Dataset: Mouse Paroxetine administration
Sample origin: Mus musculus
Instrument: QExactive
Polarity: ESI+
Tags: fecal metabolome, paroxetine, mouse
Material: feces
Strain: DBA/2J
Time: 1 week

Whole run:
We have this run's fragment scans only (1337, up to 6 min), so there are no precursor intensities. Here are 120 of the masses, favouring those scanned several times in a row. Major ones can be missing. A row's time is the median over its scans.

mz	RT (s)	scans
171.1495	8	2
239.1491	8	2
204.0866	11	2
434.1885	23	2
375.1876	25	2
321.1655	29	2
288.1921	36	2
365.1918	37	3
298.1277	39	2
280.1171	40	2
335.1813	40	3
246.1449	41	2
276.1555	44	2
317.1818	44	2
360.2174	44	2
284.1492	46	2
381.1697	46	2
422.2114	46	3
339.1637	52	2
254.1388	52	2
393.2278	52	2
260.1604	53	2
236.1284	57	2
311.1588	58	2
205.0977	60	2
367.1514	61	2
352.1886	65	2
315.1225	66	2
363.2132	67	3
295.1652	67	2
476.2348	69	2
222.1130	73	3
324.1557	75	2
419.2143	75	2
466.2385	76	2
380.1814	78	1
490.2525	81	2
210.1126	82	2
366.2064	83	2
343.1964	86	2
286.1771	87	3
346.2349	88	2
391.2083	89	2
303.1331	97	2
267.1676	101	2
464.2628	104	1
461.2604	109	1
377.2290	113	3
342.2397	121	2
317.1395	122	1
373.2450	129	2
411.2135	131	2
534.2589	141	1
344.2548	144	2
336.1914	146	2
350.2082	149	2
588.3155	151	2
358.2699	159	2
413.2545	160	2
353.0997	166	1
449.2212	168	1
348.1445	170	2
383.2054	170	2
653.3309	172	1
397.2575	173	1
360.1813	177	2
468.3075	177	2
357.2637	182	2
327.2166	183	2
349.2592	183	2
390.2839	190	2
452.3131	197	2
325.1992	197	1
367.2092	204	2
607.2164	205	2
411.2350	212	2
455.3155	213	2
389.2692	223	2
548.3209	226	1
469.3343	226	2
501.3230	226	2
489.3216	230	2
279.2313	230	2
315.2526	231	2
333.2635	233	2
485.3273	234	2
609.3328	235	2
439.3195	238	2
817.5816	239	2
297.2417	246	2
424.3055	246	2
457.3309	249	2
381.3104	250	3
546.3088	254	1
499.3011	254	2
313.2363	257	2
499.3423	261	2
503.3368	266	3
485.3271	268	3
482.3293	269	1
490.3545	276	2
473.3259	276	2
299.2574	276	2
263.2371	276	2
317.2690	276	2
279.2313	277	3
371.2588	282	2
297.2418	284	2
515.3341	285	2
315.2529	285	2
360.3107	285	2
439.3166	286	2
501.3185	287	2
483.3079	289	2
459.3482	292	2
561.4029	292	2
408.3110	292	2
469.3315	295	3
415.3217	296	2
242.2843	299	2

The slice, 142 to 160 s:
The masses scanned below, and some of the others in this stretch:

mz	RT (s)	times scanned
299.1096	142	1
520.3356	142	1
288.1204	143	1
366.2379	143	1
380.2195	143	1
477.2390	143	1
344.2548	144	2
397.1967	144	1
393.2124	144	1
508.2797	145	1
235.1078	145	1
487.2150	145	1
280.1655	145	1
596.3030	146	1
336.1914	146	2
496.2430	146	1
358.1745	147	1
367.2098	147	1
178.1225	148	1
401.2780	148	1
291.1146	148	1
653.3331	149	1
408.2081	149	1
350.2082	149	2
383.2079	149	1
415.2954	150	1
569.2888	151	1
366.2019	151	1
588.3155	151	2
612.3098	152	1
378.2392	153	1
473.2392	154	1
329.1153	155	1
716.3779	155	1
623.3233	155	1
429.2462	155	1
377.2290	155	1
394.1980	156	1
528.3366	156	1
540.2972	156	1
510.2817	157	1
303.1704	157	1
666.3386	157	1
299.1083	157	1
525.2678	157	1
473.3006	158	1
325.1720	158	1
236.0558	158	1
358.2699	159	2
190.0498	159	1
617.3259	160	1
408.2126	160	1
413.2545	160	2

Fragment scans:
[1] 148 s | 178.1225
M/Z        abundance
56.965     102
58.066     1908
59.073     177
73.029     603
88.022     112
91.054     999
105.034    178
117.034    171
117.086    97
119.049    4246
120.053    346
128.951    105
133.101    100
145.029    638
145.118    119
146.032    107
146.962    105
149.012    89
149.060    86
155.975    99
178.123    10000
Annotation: [M]+ of C11H16NO, probably trimethyl(phenacyl)azanium, C[N+](C)(C)CC(=O)c1ccccc1. This scan alone may not settle the call. Estimated probability 0.72.
Peak assignments: m/z 58.066 C3H8N+ dimethyliminium; m/z 91.054 C7H7+; m/z 105.034 C7H5O+ benzoyl; m/z 119.049 C8H7O+ from *CC(=O)c1ccccc1; m/z 178.123 C11H16NO+ precursor
Ranked candidates for C11H16NO [M]+: trimethyl(phenacyl)azanium, C[N+](C)(C)CC(=O)c1ccccc1 0.72; not listed 0.28

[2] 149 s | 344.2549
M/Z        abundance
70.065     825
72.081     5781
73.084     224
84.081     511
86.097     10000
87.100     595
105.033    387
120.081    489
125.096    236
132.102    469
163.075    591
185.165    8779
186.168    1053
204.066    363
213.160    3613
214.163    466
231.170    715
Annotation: Likely formula C17H33N3O4 ([M+H]+, ion C17H34N3O4+). Estimated probability 0.99. Class: Polypeptides.
Peak assignments: m/z 70.065 C4H8N+; m/z 72.081 C4H10N+; m/z 84.081 C5H10N+; m/z 86.097 C5H12N+; m/z 132.102 C6H14NO2+; m/z 163.075 C10H11O2+; m/z 185.165 C10H21N2O+; m/z 213.160 C11H21N2O2+; m/z 231.170 C11H23N2O3+
Ranked candidates for C17H33N3O4 [M+H]+: Val-Ile-Ile, CCC(C)C(NC(=O)C(NC(=O)C(N)C(C)C)C(C)CC)C(=O)O 0.06; Val-Ile-Leu, CCC(C)C(NC(=O)C(N)C(C)C)C(=O)NC(CC(C)C)C(=O)O 0.04; Val-Leu-Ile, CCC(C)C(NC(=O)C(CC(C)C)NC(=O)C(N)C(C)C)C(=O)O 0.03; not listed 0.87

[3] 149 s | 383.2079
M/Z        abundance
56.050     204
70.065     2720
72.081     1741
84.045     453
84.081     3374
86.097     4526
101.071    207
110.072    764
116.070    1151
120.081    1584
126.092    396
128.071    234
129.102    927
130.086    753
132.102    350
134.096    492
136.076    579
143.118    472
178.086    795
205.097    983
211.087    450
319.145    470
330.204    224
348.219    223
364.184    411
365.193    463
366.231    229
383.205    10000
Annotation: Low-mass fragments fit 134.096 C9H12N+, 116.070 C5H10NO2+, 86.097 C5H12N+, 84.081 C5H10N+, 84.045 C4H6NO+, 72.081 C4H10N+, 70.065 C4H8N+. Formula candidates: C21H27N4O3+ 0.22.

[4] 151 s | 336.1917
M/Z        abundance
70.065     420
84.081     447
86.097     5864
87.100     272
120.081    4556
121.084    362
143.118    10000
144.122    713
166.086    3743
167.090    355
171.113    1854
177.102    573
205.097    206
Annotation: [M+H]+ of C17H25N3O4; a weak lead is Gly-Leu-Phe, CC(C)CC(NC(=O)CN)C(=O)NC(Cc1ccccc1)C(=O)O or something close to it. Estimated probability 0.52.
Peak assignments: m/z 70.065 C4H8N+; m/z 84.081 C5H10N+; m/z 86.097 C5H12N+; m/z 143.118 C7H15N2O+; m/z 166.086 C9H12NO2+; m/z 171.113 C8H15N2O2+; m/z 177.102 C10H13N2O+
Ranked candidates for C17H25N3O4 [M+H]+: Gly-Leu-Phe, CC(C)CC(NC(=O)CN)C(=O)NC(Cc1ccccc1)C(=O)O 0.29; Gly-Phe-Leu, CC(C)CC(NC(=O)C(Cc1ccccc1)NC(=O)CN)C(=O)O 0.05; Gly-Phe-Ile, CCC(C)C(NC(=O)C(Cc1ccccc1)NC(=O)CN)C(=O)O 0.05; Gly-Ile-Phe, CCC(C)C(NC(=O)CN)C(=O)NC(Cc1ccccc1)C(=O)O 0.05; not listed 0.56

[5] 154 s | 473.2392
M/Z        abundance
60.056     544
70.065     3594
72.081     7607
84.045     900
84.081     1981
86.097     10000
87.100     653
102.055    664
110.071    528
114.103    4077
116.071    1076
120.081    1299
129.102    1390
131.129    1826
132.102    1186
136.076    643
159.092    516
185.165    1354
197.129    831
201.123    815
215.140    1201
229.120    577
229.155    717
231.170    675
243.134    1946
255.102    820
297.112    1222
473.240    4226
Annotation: Likely formula C24H32N4O6 ([M+H]+, ion C24H33N4O6+). This scan alone may not settle the call. Estimated probability 0.88.
Peak assignments: m/z 70.065 C4H8N+; m/z 72.081 C4H10N+; m/z 84.045 C4H6NO+; m/z 84.081 C5H10N+; m/z 86.097 C5H12N+; m/z 102.055 C4H8NO2+; m/z 110.071 C5H8N3+; m/z 114.103 C5H12N3+; m/z 116.071 C5H10NO2+; m/z 131.129 C5H15N4+; m/z 132.102 C6H14NO2+; m/z 136.076 C8H10NO+; m/z 159.092 C10H11N2+; m/z 185.165 C10H21N2O+; m/z 197.129 C10H17N2O2+; m/z 201.123 C9H17N2O3+; m/z 215.140 C10H19N2O3+; m/z 229.120 C10H17N2O4+; m/z 229.155 C11H21N2O3+; m/z 231.170 C11H23N2O3+; m/z 243.134 C11H19N2O4+; m/z 255.102 C16H15O3+; m/z 297.112 C18H17O4+; m/z 473.240 C24H33N4O6+ precursor

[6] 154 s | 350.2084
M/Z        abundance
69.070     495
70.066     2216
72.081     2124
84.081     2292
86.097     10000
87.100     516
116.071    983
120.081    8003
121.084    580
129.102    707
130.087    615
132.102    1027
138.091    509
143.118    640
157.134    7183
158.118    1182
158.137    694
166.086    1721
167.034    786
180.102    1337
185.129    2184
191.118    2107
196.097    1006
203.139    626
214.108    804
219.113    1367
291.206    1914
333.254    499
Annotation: Likely formula C18H27N3O4 ([M+H]+, ion C18H28N3O4+). Estimated probability 0.96. Class: Polypeptides.
Peak assignments: m/z 69.070 C5H9+; m/z 70.066 C4H8N+; m/z 72.081 C4H10N+; m/z 84.081 C5H10N+; m/z 86.097 C5H12N+; m/z 116.071 C5H10NO2+; m/z 130.087 C6H12NO2+; m/z 132.102 C6H14NO2+; m/z 138.091 C8H12NO+; m/z 143.118 C7H15N2O+; m/z 157.134 C8H17N2O+; m/z 158.118 C8H16NO2+; m/z 166.086 C9H12NO2+; m/z 167.034 C8H7O4+; m/z 180.102 C10H14NO2+; m/z 185.129 C9H17N2O2+; m/z 191.118 C11H15N2O+; m/z 196.097 C10H14NO3+; m/z 203.139 C9H19N2O3+; m/z 214.108 C10H16NO4+; m/z 219.113 C12H15N2O2+; m/z 291.206 C17H27N2O2+
Ranked candidates for C18H27N3O4 [M+H]+: Ala-Ile-Phe, CCC(C)C(NC(=O)C(C)N)C(=O)NC(Cc1ccccc1)C(=O)O 0.08; Leu-Ala-Phe, CC(C)CC(N)C(=O)NC(C)C(=O)NC(Cc1ccccc1)C(=O)O 0.05; not listed 0.87

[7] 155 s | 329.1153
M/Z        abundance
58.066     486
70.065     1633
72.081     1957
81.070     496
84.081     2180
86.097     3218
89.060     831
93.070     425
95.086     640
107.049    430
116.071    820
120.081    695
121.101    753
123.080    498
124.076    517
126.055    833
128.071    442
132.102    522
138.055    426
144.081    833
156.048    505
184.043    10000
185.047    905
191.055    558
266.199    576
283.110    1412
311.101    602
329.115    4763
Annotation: Precursor loses CH2O2 to 283.110. Low-mass fragments fit 144.081 C10H10N+, 121.101 C9H13+, 116.071 C5H10NO2+, 95.086 C7H11+, 89.060 C4H9O2+, 86.097 C5H12N+, 84.081 C5H10N+, 72.081 C4H10N+, 70.065 C4H8N+. Formula candidates: C14H21N2O5S+ 0.44.

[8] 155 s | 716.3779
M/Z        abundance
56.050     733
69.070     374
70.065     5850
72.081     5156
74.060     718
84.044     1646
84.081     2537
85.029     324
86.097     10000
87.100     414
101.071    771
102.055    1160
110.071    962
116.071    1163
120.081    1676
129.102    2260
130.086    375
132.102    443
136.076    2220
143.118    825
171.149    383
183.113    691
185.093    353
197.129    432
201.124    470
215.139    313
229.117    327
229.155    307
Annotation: Low-mass fragments fit 116.071 C5H10NO2+, 102.055 C4H8NO2+, 101.071 C4H9N2O+, 86.097 C5H12N+, 84.081 C5H10N+, 84.044 C4H6NO+, 74.060 C3H8NO+, 72.081 C4H10N+, 70.065 C4H8N+, 56.050 C3H6N+.

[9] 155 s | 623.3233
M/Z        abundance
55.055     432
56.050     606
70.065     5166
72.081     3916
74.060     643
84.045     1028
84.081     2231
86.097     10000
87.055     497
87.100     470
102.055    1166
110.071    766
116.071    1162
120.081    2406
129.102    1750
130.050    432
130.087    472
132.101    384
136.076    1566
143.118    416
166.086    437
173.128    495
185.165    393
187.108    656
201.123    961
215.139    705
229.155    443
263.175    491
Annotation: Low-mass fragments fit 116.071 C5H10NO2+, 102.055 C4H8NO2+, 86.097 C5H12N+, 84.081 C5H10N+, 84.045 C4H6NO+, 74.060 C3H8NO+, 72.081 C4H10N+, 70.065 C4H8N+, 56.050 C3H6N+.

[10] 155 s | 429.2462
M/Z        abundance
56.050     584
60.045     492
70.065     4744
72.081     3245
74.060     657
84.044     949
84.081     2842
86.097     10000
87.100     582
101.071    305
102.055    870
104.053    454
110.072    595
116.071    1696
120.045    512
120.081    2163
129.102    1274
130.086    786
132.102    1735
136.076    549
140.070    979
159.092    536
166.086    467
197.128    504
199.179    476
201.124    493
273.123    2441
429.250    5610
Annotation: Low-mass fragments fit 116.071 C5H10NO2+, 102.055 C4H8NO2+, 86.097 C5H12N+, 84.081 C5H10N+, 84.044 C4H6NO+, 74.060 C3H8NO+, 72.081 C4H10N+, 70.065 C4H8N+, 56.050 C3H6N+.

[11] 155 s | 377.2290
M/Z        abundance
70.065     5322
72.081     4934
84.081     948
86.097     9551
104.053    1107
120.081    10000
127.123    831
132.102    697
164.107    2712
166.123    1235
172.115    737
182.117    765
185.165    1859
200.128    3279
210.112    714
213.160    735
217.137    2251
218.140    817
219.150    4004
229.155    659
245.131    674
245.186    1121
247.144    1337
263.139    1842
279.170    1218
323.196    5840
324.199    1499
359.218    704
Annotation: Tentative composition C17H33N2O7+. This spectrum alone may not be enough to confirm it. Estimated probability 0.52.
Peak assignments: m/z 70.065 C4H8N+; m/z 72.081 C4H10N+; m/z 84.081 C5H10N+; m/z 86.097 C5H12N+; m/z 127.123 C7H15N2+; m/z 132.102 C6H14NO2+; m/z 164.107 C10H14NO+; m/z 166.123 C10H16NO+; m/z 182.117 C10H16NO2+; m/z 185.165 C10H21N2O+; m/z 200.128 C10H18NO3+; m/z 213.160 C11H21N2O2+; m/z 229.155 C11H21N2O3+; m/z 245.186 C12H25N2O3+; m/z 247.144 C14H19N2O2+; m/z 263.139 C14H19N2O3+; m/z 279.170 C15H23N2O3+; m/z 323.196 C17H27N2O4+; m/z 359.218 C17H31N2O6+

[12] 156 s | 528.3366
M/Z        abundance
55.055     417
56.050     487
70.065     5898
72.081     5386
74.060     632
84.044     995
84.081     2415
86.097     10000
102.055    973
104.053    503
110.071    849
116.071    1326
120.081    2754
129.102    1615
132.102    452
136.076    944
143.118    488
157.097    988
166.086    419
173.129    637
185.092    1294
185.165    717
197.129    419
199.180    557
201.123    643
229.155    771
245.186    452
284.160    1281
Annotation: Likely formula C25H45N5O7 ([M+H]+, ion C25H46N5O7+). Estimated probability 0.76.
Peak assignments: m/z 55.055 C4H7+; m/z 56.050 C3H6N+; m/z 70.065 C4H8N+; m/z 72.081 C4H10N+; m/z 74.060 C3H8NO+; m/z 84.044 C4H6NO+; m/z 84.081 C5H10N+; m/z 86.097 C5H12N+; m/z 102.055 C4H8NO2+; m/z 110.071 C5H8N3+; m/z 116.071 C5H10NO2+; m/z 132.102 C6H14NO2+; m/z 136.076 C8H10NO+; m/z 143.118 C7H15N2O+; m/z 157.097 C7H13N2O2+; m/z 166.086 C9H12NO2+; m/z 173.129 C8H17N2O2+; m/z 185.092 C8H13N2O3+; m/z 185.165 C10H21N2O+; m/z 197.129 C10H17N2O2+; m/z 199.180 C11H23N2O+; m/z 201.123 C9H17N2O3+; m/z 229.155 C11H21N2O3+; m/z 245.186 C12H25N2O3+; m/z 284.160 C13H22N3O4+

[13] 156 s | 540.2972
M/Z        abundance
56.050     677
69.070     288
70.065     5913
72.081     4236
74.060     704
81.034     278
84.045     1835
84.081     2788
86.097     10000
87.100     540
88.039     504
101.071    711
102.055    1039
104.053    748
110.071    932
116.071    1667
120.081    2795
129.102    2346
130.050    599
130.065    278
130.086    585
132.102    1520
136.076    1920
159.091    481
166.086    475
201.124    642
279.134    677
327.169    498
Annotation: Low-mass fragments fit 130.050 C5H8NO3+, 116.071 C5H10NO2+, 102.055 C4H8NO2+, 101.071 C4H9N2O+, 88.039 C3H6NO2+, 86.097 C5H12N+, 84.081 C5H10N+, 84.045 C4H6NO+, 74.060 C3H8NO+, 72.081 C4H10N+, 70.065 C4H8N+, 56.050 C3H6N+.

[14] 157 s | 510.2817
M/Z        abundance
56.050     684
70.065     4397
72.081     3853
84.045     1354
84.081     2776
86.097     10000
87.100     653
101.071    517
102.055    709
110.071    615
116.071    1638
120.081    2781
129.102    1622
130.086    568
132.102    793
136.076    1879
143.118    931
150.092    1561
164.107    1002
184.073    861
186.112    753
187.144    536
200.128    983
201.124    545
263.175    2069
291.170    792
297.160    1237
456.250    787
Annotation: Low-mass fragments fit 116.071 C5H10NO2+, 102.055 C4H8NO2+, 101.071 C4H9N2O+, 86.097 C5H12N+, 84.081 C5H10N+, 84.045 C4H6NO+, 72.081 C4H10N+, 70.065 C4H8N+, 56.050 C3H6N+.

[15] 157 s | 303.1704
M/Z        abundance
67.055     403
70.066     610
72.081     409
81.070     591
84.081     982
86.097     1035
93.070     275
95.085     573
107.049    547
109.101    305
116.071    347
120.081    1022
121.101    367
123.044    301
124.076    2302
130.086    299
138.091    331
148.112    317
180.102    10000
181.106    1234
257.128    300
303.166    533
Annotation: Tentative composition C17H23N2O3+. Estimated probability 0.53.
Peak assignments: m/z 67.055 C5H7+; m/z 70.066 C4H8N+; m/z 72.081 C4H10N+; m/z 81.070 C6H9+; m/z 84.081 C5H10N+; m/z 86.097 C5H12N+; m/z 95.085 C7H11+; m/z 107.049 C7H7O+; m/z 124.076 C7H10NO+; m/z 180.102 C10H14NO2+

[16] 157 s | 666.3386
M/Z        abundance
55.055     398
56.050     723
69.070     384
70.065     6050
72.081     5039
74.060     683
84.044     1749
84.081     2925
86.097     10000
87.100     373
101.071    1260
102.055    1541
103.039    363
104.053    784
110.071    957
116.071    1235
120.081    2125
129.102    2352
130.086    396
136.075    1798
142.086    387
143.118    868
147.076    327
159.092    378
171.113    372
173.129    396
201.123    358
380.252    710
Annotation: Low-mass fragments fit 116.071 C5H10NO2+, 102.055 C4H8NO2+, 101.071 C4H9N2O+, 86.097 C5H12N+, 84.081 C5H10N+, 84.044 C4H6NO+, 74.060 C3H8NO+, 72.081 C4H10N+, 70.065 C4H8N+, 56.050 C3H6N+.

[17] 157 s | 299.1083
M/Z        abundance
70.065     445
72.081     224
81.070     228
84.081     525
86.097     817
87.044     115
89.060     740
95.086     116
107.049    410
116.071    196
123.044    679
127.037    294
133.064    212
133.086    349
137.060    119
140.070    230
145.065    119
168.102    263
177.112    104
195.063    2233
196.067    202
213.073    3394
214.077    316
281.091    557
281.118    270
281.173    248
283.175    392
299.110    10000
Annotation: Low-mass fragments fit 116.071 C5H10NO2+, 89.060 C4H9O2+, 86.097 C5H12N+, 84.081 C5H10N+, 81.070 C6H9+, 72.081 C4H10N+, 70.065 C4H8N+.

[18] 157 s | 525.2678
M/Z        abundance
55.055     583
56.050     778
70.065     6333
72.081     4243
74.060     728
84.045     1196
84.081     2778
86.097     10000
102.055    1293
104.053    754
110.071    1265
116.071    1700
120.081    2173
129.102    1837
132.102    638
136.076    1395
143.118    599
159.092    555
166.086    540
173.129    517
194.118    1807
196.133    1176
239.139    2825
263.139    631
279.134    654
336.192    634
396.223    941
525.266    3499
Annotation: Low-mass fragments fit 116.071 C5H10NO2+, 102.055 C4H8NO2+, 86.097 C5H12N+, 84.081 C5H10N+, 84.045 C4H6NO+, 74.060 C3H8NO+, 72.081 C4H10N+, 70.065 C4H8N+, 56.050 C3H6N+, 55.055 C4H7+.

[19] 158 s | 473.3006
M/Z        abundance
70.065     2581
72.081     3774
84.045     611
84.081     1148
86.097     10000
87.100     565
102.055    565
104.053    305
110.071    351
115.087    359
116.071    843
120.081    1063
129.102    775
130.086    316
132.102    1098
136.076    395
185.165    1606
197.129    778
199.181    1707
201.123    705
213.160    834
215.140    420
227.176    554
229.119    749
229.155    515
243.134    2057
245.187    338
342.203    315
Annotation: Likely formula C22H40N4O7 ([M+H]+, ion C22H41N4O7+). Estimated probability 0.71.
Peak assignments: m/z 70.065 C4H8N+; m/z 72.081 C4H10N+; m/z 84.045 C4H6NO+; m/z 84.081 C5H10N+; m/z 86.097 C5H12N+; m/z 102.055 C4H8NO2+; m/z 116.071 C5H10NO2+; m/z 132.102 C6H14NO2+; m/z 185.165 C10H21N2O+; m/z 197.129 C10H17N2O2+; m/z 199.181 C11H23N2O+; m/z 201.123 C9H17N2O3+; m/z 213.160 C11H21N2O2+; m/z 215.140 C10H19N2O3+; m/z 227.176 C12H23N2O2+; m/z 229.119 C10H17N2O4+; m/z 229.155 C11H21N2O3+; m/z 243.134 C11H19N2O4+

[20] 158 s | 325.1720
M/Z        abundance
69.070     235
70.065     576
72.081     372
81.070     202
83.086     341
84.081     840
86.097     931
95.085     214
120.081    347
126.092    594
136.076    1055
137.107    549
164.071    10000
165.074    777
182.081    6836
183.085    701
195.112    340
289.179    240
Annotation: Low-mass fragments fit 137.107 C8H13N2+, 86.097 C5H12N+, 84.081 C5H10N+, 70.065 C4H8N+.

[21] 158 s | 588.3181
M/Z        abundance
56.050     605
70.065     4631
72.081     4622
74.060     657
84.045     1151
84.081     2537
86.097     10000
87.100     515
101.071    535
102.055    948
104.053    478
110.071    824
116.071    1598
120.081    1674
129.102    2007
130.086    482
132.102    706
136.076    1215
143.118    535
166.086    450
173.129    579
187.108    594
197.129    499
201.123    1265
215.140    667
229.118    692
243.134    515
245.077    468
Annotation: Low-mass fragments fit 116.071 C5H10NO2+, 102.055 C4H8NO2+, 101.071 C4H9N2O+, 86.097 C5H12N+, 84.081 C5H10N+, 84.045 C4H6NO+, 74.060 C3H8NO+, 72.081 C4H10N+, 70.065 C4H8N+, 56.050 C3H6N+.

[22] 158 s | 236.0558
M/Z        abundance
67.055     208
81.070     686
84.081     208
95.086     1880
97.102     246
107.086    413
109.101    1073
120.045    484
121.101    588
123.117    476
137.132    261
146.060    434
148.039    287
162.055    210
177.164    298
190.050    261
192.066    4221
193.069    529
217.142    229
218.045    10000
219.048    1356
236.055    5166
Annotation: Likely formula C11H9NO5 ([M+H]+, ion C11H10NO5+). Estimated probability 0.82.
Peak assignments: m/z 120.045 C7H6NO+; m/z 146.060 C9H8NO+; m/z 192.066 C10H10NO3+; m/z 218.045 C11H8NO4+; m/z 236.055 C11H10NO5+ precursor

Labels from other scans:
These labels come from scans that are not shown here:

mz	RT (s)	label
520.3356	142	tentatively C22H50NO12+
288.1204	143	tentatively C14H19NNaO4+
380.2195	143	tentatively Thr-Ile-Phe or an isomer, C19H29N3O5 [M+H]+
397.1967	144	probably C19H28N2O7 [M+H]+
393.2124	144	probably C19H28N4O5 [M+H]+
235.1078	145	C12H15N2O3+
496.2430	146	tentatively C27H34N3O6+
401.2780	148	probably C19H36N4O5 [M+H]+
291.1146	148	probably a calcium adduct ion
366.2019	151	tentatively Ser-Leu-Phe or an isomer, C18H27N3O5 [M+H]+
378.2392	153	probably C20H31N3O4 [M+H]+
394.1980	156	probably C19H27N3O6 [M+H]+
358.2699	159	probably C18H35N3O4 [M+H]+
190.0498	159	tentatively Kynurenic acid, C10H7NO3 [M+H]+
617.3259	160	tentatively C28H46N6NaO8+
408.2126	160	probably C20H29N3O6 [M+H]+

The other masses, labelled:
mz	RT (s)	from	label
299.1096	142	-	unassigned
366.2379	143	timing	probably [M+Na]+ of the molecule that gives 344.2548 (C17H33N3O4)
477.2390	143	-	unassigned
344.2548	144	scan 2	probably C17H33N3O4 [M+H]+
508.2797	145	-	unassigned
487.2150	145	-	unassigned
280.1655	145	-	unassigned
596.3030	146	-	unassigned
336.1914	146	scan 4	tentatively Gly-Leu-Phe or an isomer, C17H25N3O4 [M+H]+
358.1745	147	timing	probably [M+Na]+ of the molecule that gives 336.1914 (tentatively Gly-Leu-Phe or an isomer)
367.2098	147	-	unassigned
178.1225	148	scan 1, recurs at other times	likely trimethyl(phenacyl)azanium, C11H16NO [M]+ (perhaps background, or a peak's tail)
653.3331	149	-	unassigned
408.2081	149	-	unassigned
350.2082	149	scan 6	probably C18H27N3O4 [M+H]+
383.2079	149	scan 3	unassigned
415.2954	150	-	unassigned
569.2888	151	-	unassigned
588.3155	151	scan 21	unassigned
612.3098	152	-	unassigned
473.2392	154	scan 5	probably C24H32N4O6 [M+H]+
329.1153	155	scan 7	unassigned
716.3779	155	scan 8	unassigned
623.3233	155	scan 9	unassigned
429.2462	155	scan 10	unassigned
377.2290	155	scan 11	tentatively C17H33N2O7+
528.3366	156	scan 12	probably C25H45N5O7 [M+H]+
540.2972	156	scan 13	unassigned
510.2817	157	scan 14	unassigned
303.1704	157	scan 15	tentatively C17H23N2O3+
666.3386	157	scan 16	unassigned
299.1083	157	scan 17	unassigned
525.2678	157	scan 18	unassigned
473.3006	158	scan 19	probably C22H40N4O7 [M+H]+
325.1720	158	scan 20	unassigned
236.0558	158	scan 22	probably C11H9NO5 [M+H]+
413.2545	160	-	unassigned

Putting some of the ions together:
- At 144 s, 2 masses probably come from one molecule, C17H33N3O4: 344.2548 [M+H]+ and 366.2379 [M+Na]+.
- At 146 s, 2 masses probably come from one molecule, tentatively Gly-Leu-Phe or an isomer (C17H25N3O4): 336.1914 [M+H]+ and 358.1745 [M+Na]+.